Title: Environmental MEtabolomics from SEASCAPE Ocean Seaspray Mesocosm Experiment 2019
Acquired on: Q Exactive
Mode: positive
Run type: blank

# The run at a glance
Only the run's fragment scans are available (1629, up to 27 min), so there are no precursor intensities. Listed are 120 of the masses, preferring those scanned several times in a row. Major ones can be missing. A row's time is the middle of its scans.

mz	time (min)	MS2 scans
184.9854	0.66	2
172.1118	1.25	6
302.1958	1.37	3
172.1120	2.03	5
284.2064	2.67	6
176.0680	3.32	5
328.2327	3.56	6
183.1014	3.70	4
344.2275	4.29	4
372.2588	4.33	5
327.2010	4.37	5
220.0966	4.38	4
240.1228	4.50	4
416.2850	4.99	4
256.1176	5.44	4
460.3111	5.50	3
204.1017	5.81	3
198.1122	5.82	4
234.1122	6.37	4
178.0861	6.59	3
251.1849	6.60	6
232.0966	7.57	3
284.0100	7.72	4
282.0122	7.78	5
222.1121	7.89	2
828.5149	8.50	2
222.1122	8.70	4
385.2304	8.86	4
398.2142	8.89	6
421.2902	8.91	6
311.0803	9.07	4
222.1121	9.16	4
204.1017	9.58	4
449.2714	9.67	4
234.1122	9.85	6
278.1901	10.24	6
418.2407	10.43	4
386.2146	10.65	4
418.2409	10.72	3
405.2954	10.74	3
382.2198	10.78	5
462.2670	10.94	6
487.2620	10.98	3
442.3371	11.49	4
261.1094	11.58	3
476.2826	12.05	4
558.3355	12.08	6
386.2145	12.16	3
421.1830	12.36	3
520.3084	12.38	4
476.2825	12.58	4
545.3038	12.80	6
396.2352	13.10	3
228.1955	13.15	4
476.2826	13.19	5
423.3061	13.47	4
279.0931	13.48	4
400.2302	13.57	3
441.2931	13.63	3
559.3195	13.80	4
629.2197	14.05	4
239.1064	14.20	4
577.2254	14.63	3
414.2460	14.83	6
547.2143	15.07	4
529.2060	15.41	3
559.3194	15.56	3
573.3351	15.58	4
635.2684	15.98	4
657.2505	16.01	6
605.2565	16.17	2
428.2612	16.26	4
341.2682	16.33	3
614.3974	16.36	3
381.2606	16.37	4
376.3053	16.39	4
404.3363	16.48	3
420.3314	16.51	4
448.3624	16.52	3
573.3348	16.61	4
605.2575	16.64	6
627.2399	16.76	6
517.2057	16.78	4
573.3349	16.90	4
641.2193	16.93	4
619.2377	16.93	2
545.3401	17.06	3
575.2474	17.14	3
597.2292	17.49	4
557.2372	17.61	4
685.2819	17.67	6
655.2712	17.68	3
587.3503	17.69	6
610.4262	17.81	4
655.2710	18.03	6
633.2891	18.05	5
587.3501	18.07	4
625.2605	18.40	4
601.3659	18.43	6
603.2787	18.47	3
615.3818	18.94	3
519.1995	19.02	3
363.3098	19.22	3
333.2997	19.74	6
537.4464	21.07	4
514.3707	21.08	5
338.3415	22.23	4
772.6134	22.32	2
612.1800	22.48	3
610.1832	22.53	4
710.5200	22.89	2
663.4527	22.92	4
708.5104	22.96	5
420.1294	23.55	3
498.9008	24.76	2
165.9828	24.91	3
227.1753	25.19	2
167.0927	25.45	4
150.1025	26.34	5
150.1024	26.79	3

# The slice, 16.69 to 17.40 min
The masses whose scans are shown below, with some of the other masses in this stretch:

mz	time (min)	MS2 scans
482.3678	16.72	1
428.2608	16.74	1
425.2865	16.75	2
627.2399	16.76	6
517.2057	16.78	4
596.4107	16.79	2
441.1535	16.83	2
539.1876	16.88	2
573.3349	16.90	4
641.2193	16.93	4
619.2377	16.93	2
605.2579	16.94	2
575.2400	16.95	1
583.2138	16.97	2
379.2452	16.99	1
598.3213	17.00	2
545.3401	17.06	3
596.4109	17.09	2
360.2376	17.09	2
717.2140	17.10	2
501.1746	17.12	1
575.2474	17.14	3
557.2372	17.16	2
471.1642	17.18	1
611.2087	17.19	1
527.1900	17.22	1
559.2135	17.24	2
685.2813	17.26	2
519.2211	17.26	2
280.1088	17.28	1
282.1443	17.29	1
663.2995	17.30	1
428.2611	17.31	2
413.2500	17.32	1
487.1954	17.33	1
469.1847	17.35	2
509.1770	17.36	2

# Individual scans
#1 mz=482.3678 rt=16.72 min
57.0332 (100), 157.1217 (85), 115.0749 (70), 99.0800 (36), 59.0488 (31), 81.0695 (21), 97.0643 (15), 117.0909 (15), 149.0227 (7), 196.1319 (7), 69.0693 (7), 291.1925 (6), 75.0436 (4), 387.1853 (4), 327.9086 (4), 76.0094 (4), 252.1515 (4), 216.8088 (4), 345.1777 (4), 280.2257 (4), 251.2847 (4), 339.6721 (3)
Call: Likely formula C24H48O8 ([M+NH4]+, ion C24H52NO8+). Likely class: Organooxygen compounds.
Candidates for C24H48O8 [M+NH4]+, with the chance of each: C=CCOCC(C)OCC(C)OCC(C)OCC(C)OCC(C)OCC(C)OCC(C)O (in silico) (22%) | none of these (78%)
Annotated peaks: 196.1319: C11H18NO2+ | 157.1217: C9H17O2+ | 149.0227: C8H5O3+ | 117.0909: C6H13O2+ | 115.0749: C6H11O2+ | 99.0800: C6H11O+ | 97.0643: C6H9O+ | 81.0695: C6H9+ | 75.0436: C3H7O2+ | 69.0693: C5H9+ | 59.0488: C3H7O+ | 57.0332: C3H5O+

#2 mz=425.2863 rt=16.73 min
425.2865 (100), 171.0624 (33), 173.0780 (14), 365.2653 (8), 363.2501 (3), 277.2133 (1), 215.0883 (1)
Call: Likely formula C22H42O6 ([M+Na]+, ion C22H42NaO6+).
Annotated peaks: 425.2865: precursor | 365.2653: C20H38NaO4+ (C2H4O2 lost) | 363.2501: C20H36NaO4+ (C2H6O2 lost) | 277.2133: C16H30NaO2+ | 173.0780: C6H14NaO4+ | 171.0624: C6H12NaO4+

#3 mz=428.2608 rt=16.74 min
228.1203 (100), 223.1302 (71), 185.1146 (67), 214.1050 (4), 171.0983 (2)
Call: Ranked ion formulas (unconfirmed): C20H39NNaO7+, score 0.25.

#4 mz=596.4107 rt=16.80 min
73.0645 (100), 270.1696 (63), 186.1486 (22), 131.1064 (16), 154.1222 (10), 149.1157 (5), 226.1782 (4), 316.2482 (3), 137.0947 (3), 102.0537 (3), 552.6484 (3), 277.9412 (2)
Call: Low-mass fragments fit 154.1222 C9H16NO+, 131.1064 C7H15O2+, 73.0645 C4H9O+.

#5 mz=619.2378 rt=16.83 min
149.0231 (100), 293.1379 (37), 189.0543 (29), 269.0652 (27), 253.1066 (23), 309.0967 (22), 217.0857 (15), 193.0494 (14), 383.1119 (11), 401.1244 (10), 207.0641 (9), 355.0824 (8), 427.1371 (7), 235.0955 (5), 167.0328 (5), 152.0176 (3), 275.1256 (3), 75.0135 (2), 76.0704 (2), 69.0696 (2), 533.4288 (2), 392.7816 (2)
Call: Ion formula probably C31H39O13+.
Annotated peaks: 427.1371: C23H23O8+ | 383.1119: C21H19O7+ | 309.0967: C15H17O7+ | 293.1379: C16H21O5+ | 269.0652: C12H13O7+ | 253.1066: C13H17O5+ | 235.0955: C13H15O4+ | 217.0857: C13H13O3+ | 207.0641: C11H11O4+ | 193.0494: C10H9O4+ | 189.0543: C11H9O3+ | 167.0328: C8H7O4+ | 149.0231: C8H5O3+

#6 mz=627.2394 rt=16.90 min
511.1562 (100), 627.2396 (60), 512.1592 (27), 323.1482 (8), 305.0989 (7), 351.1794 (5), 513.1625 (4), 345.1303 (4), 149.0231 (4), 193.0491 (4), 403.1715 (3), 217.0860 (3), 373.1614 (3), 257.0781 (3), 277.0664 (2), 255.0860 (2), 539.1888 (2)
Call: Likely formula C31H40O12 ([M+Na]+, ion C31H40NaO12+). Likely class: Benzene and substituted derivatives.
Annotated peaks: 627.2396: precursor | 511.1562: C25H28NaO10+ | 351.1794: C19H27O6+ | 323.1482: C17H23O6+ | 305.0989: C14H18NaO6+

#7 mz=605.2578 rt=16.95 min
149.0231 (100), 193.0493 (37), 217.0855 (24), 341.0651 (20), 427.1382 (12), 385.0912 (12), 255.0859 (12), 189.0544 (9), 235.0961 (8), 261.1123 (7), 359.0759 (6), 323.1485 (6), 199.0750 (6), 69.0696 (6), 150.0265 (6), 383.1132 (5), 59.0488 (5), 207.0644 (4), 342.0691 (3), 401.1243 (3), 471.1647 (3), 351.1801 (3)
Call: Likely formula C31H40O12 ([M+H]+, ion C31H41O12+).
Annotated peaks: 427.1382: C23H23O8+ | 385.0912: C20H17O8+ | 359.0759: C18H15O8+ | 341.0651: C18H13O7+ | 323.1485: C17H23O6+ | 261.1123: C15H17O4+ | 255.0859: C12H15O6+ | 235.0961: C13H15O4+ | 217.0855: C13H13O3+ | 207.0644: C11H11O4+ | 199.0750: C13H11O2+ | 193.0493: C10H9O4+ | 189.0544: C11H9O3+ | 149.0231: C8H5O3+ | 69.0696: C5H9+ | 59.0488: C3H7O+

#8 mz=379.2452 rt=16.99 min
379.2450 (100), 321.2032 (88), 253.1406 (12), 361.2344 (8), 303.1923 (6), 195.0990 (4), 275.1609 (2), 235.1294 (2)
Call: Likely formula C20H36O5 ([M+Na]+, ion C20H36NaO5+).
Annotated peaks: 379.2450: precursor | 361.2344: C20H34NaO4+ (H2O lost) | 321.2032: C17H30NaO4+ (C3H6O lost) | 303.1923: C17H28NaO3+ (C3H8O2 lost) | 253.1406: C12H22NaO4+ | 195.0990: C9H16NaO3+

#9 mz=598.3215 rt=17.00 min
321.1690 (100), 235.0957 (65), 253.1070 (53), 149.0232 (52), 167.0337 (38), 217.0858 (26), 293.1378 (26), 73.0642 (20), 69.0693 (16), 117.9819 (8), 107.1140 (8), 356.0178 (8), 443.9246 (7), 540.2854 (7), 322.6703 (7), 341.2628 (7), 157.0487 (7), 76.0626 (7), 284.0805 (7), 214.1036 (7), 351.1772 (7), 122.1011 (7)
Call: Ion formula probably C30H48NO11+.
Annotated peaks: 321.1690: C18H25O5+ | 293.1378: C16H21O5+ | 253.1070: C13H17O5+ | 235.0957: C13H15O4+ | 217.0858: C13H13O3+ | 167.0337: C8H7O4+ | 157.0487: C7H9O4+ | 149.0232: C8H5O3+ | 73.0642: C4H9O+ | 69.0693: C5H9+

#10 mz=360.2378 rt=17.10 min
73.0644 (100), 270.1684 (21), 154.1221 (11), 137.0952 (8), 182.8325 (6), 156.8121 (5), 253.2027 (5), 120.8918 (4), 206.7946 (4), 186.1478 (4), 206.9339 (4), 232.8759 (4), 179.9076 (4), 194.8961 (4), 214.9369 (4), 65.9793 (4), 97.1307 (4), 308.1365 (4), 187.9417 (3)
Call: Low-mass fragments fit 154.1221 C9H16NO+, 73.0644 C4H9O+. Ranked ion formulas (unconfirmed): C18H34NO6+, score 0.45.

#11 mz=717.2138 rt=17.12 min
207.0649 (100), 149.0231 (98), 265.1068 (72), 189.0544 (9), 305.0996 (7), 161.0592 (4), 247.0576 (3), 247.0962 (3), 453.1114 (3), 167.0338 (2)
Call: Ion formula probably C36H38NaO14+. Likely class: Carboxylic acids and derivatives.
Candidates for C36H38O14 [M+Na]+, with the chance of each: CC(O)COC(=O)c1ccc(C(=O)OCC(C)OC(=O)c2ccc(C(=O)OCC(C)OC(=O)c3ccc(C(=O)OCC(C)O)cc3)cc2)cc1 (13%) | CC(O)COC(=O)c1ccccc1C(=O)OCC(C)OC(=O)c1ccccc1C(=O)OC(C)COC(=O)c1ccccc1C(=O)OCC(C)O (in silico) (6%) | CC(O)COC(=O)c1ccccc1C(=O)OC(C)COC(=O)c1ccccc1C(=O)OCC(C)OC(=O)c1ccccc1C(=O)OCC(C)O (in silico) (3%) | none of these (78%)
Annotated peaks: 305.0996: C14H18NaO6+ | 265.1068: C14H17O5+ | 207.0649: C11H11O4+ | 189.0544: C11H9O3+ | 149.0231: C8H5O3+

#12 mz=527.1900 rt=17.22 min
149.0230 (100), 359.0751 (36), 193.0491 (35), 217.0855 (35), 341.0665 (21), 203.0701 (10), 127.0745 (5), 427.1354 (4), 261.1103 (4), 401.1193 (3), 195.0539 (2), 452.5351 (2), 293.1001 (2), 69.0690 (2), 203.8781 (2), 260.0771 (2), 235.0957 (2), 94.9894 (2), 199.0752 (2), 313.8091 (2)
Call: Ion formula probably C28H31O10+.
Annotated peaks: 359.0751: C18H15O8+ | 217.0855: C13H13O3+ | 203.0701: C12H11O3+ | 193.0491: C10H9O4+ | 149.0230: C8H5O3+ | 127.0745: C7H11O2+

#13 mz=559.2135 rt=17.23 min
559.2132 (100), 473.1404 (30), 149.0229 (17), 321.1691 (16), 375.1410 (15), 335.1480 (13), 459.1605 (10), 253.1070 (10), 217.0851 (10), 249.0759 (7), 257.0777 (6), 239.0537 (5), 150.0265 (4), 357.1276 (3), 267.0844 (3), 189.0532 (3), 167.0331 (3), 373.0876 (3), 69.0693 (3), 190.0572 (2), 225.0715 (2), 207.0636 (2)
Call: Likely formula C27H36O11 ([M+Na]+, ion C27H36NaO11+).
Annotated peaks: 559.2132: precursor | 473.1404: C22H26NaO10+ (C5H10O lost) | 459.1605: C22H28NaO9+ | 375.1410: C18H24NaO7+ | 373.0876: C17H18NaO8+ | 335.1480: C18H23O6+ | 321.1691: C18H25O5+ | 257.0777: C13H14NaO4+ | 253.1070: C13H17O5+ | 249.0759: C13H13O5+ | 239.0537: C11H11O6+ | 217.0851: C13H13O3+ | 167.0331: C8H7O4+ | 149.0229: C8H5O3+ | 69.0693: C5H9+

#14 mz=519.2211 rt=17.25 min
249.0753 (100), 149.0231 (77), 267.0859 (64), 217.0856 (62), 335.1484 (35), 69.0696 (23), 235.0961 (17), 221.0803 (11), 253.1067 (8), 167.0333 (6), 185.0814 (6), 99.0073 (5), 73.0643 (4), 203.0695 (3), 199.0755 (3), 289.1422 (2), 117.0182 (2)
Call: Elutes with scan 13, and the two masses fit one molecule, C27H36O11, as [M+Na]+ there and [M+H-H2O]+ here. Without that clue: Ranked ion formulas (unconfirmed): C27H35O10+, score 0.75. If C27H35O10+: fragments: 335.1484 C18H23O6+, 267.0859 C13H15O6+, 253.1067 C13H17O5+, 249.0753 C13H13O5+, 235.0961 C13H15O4+, 221.0803 C12H13O4+, 217.0856 C13H13O3+, 185.0814 C9H13O4+, 167.0333 C8H7O4+, 149.0231 C8H5O3+, 99.0073 C4H3O3+, 73.0643 C4H9O+, 69.0696 C5H9+.

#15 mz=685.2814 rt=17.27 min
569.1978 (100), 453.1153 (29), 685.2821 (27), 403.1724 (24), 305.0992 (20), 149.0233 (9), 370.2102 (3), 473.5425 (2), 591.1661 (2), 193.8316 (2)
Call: Ion formula probably C34H46NaO13+.
Annotated peaks: 685.2821: precursor | 569.1978: C28H34NaO11+ | 453.1153: C22H22NaO9+ | 403.1724: C20H28NaO7+ | 305.0992: C14H18NaO6+ | 149.0233: C8H5O3+

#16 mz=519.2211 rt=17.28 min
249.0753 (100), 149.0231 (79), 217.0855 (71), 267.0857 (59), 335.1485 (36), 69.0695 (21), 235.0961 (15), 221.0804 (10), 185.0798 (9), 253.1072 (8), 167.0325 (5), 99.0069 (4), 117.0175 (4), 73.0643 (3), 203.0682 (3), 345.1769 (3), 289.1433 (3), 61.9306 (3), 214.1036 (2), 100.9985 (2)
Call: Comes out with scan 13, and the two masses fit one molecule, C27H36O11, as [M+Na]+ there and [M+H-H2O]+ here. Without that clue: Low-mass fragments fit 69.0695 C5H9+. Ranked ion formulas (unconfirmed): C21H36N4O9P+, score 0.18.

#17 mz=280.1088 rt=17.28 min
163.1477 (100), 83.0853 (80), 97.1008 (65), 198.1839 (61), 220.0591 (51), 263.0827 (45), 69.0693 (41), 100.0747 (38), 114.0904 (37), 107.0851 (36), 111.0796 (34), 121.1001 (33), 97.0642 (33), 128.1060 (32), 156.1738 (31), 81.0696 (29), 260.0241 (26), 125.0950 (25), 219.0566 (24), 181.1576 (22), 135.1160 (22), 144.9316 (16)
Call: Losses from the precursor: NH3 to 263.0827. Low-mass fragments fit 163.1477 C12H19+, 135.1160 C10H15+, 107.0851 C8H11+, 97.1008 C7H13+, 97.0642 C6H9O+, 83.0853 C6H11+, 81.0696 C6H9+, 69.0693 C5H9+. Ranked ion formulas (unconfirmed): C14H19NO3P+, score 0.47.

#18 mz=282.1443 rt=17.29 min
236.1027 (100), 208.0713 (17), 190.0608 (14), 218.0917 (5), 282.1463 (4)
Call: [M+H]+ of C13H19N3O4; best candidate, uncertain: CCOC(=O)C(=CNc1cc(C)nn1C)C(=O)OCC.
Candidates for C13H19N3O4 [M+H]+, with the chance of each: CCOC(=O)C(=CNc1cc(C)nn1C)C(=O)OCC (52%) | CCOC(=O)C(=CNc1ccnn1CC)C(=O)OCC (6%) | CCOC(=O)Nc1cc(NC(=O)OCC)c(C)nc1C (5%) | none of these (37%)
Annotated peaks: 282.1463: precursor | 236.1027: C11H14N3O3+ (C2H6O lost) | 218.0917: C11H12N3O2+ | 208.0713: C9H10N3O3+ (C4H10O lost)

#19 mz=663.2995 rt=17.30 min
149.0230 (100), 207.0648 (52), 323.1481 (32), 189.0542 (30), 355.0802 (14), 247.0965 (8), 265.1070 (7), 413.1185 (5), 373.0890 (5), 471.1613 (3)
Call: Likely formula C34H46O13 ([M+H]+, ion C34H47O13+). Likely class: Carboxylic acids and derivatives.
Annotated peaks: 355.0802: C19H15O7+ | 323.1481: C17H23O6+ | 265.1070: C14H17O5+ | 247.0965: C14H15O4+ | 207.0648: C11H11O4+ | 189.0542: C11H9O3+ | 149.0230: C8H5O3+

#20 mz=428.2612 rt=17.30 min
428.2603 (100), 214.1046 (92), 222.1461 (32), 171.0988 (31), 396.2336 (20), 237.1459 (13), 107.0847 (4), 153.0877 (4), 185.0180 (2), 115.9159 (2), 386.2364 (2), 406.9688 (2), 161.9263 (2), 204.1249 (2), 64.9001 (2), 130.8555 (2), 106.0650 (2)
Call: Likely formula C20H39NO7 ([M+Na]+, ion C20H39NNaO7+).
Annotated peaks: 428.2603: precursor | 396.2336: C19H35NNaO6+ (CH4O lost) | 237.1459: C12H22NaO3+ | 222.1461: C11H21NNaO2+ | 214.1046: C8H17NNaO4+ | 171.0988: C7H16NaO3+ | 153.0877: C7H14NaO2+ | 107.0847: C8H11+

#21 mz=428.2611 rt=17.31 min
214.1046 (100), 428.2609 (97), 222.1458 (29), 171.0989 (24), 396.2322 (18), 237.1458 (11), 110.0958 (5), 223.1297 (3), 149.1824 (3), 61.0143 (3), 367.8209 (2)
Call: Likely formula C20H39NO7 ([M+Na]+, ion C20H39NNaO7+).
Annotated peaks: 428.2609: precursor | 237.1458: C12H22NaO3+ | 222.1458: C11H21NNaO2+ | 214.1046: C8H17NNaO4+ | 171.0989: C7H16NaO3+ | 110.0958: C7H12N+

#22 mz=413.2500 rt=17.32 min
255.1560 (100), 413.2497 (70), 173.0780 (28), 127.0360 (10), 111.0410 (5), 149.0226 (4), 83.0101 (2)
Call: Ion formula probably C20H38NaO7+.
Annotated peaks: 413.2497: precursor | 255.1560: C12H24NaO4+ | 173.0780: C6H14NaO4+ | 149.0226: C8H5O3+ | 127.0360: C4H8NaO3+ | 111.0410: C4H8NaO2+

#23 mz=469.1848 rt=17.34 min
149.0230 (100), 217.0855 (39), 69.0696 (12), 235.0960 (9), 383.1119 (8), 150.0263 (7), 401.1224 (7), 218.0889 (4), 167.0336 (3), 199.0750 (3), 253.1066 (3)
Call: Ion formula probably C26H29O8+.
Annotated peaks: 401.1224: C21H21O8+ (C5H8 lost) | 383.1119: C21H19O7+ (C5H10O lost) | 235.0960: C13H15O4+ | 217.0855: C13H13O3+ | 149.0230: C8H5O3+ | 69.0696: C5H9+

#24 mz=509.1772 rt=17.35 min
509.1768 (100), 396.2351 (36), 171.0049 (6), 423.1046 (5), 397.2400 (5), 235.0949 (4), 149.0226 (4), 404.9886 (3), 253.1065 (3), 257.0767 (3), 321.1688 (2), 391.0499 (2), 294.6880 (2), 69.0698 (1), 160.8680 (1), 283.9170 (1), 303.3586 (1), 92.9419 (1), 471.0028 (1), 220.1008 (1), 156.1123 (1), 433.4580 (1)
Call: Ion formula probably C26H30NaO9+.

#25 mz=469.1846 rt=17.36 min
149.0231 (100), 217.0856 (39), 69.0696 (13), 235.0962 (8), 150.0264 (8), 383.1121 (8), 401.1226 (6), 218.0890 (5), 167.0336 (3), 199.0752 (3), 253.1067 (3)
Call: Ion formula probably C26H29O8+.
Annotated peaks: 401.1226: C21H21O8+ (C5H8 lost) | 383.1121: C21H19O7+ (C5H10O lost) | 235.0962: C13H15O4+ | 217.0856: C13H13O3+ | 149.0231: C8H5O3+ | 69.0696: C5H9+

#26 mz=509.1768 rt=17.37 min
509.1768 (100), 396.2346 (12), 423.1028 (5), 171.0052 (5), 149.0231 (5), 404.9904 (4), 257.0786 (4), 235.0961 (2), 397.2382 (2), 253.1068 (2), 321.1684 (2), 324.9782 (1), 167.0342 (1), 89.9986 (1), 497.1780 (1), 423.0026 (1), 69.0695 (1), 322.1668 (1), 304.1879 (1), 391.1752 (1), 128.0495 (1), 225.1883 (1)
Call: Ion formula probably C26H30NaO9+.
Annotated peaks: 509.1768: precursor | 423.1028: C21H20NaO8+ (C5H10O lost) | 391.1752: C21H27O7+ | 321.1684: C18H25O5+ | 257.0786: C13H14NaO4+ | 253.1068: C13H17O5+ | 235.0961: C13H15O4+ | 167.0342: C8H7O4+ | 149.0231: C8H5O3+ | 69.0695: C5H9+

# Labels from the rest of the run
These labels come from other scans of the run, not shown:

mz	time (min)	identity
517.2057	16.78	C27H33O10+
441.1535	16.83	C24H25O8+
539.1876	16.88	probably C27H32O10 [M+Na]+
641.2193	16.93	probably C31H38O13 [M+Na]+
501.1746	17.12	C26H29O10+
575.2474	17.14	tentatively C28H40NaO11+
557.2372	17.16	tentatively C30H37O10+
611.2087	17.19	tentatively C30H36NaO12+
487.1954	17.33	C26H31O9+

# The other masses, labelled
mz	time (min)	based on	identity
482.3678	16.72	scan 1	probably C24H48O8 [M+NH4]+
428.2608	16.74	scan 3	unknown
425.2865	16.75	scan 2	probably C22H42O6 [M+Na]+
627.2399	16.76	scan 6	probably C31H40O12 [M+Na]+
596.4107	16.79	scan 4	unknown
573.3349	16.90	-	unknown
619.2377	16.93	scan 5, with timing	probably [M+H]+ of the molecule that gives 641.2193 (C31H38O13)
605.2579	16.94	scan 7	probably C31H40O12 [M+H]+
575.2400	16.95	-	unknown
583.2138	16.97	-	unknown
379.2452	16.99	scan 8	probably C20H36O5 [M+Na]+
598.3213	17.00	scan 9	tentatively C30H48NO11+
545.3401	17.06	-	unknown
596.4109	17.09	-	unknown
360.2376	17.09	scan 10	unknown
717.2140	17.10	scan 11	tentatively C36H38NaO14+
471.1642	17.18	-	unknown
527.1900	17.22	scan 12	tentatively C28H31O10+
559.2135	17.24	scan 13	probably C27H36O11 [M+Na]+
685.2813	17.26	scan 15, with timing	probably [M+Na]+ of the molecule that gives 663.2995 (C34H46O13)
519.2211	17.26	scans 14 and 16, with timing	probably [M+H-H2O]+ of the molecule that gives 559.2135 (C27H36O11)
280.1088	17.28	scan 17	unknown
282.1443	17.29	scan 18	tentatively CCOC(=O)C(=CNc1cc(C)nn1C)C(=O)OCC, C13H19N3O4 [M+H]+
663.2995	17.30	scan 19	probably C34H46O13 [M+H]+
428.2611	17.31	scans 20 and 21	probably C20H39NO7 [M+Na]+
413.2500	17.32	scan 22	tentatively C20H38NaO7+
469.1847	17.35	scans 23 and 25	tentatively C26H29O8+
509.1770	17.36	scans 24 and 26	tentatively C26H30NaO9+

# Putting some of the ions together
- At 16.93 min, 2 masses probably come from one molecule, C31H38O13: 641.2193 [M+Na]+ and 619.2377 [M+H]+.
- At 17.24 min, 2 masses probably come from one molecule, C27H36O11: 559.2135 [M+Na]+ and 519.2211 [M+H-H2O]+.
- At 17.30 min, 2 masses probably come from one molecule, C34H46O13: 663.2995 [M+H]+ and 685.2813 [M+Na]+.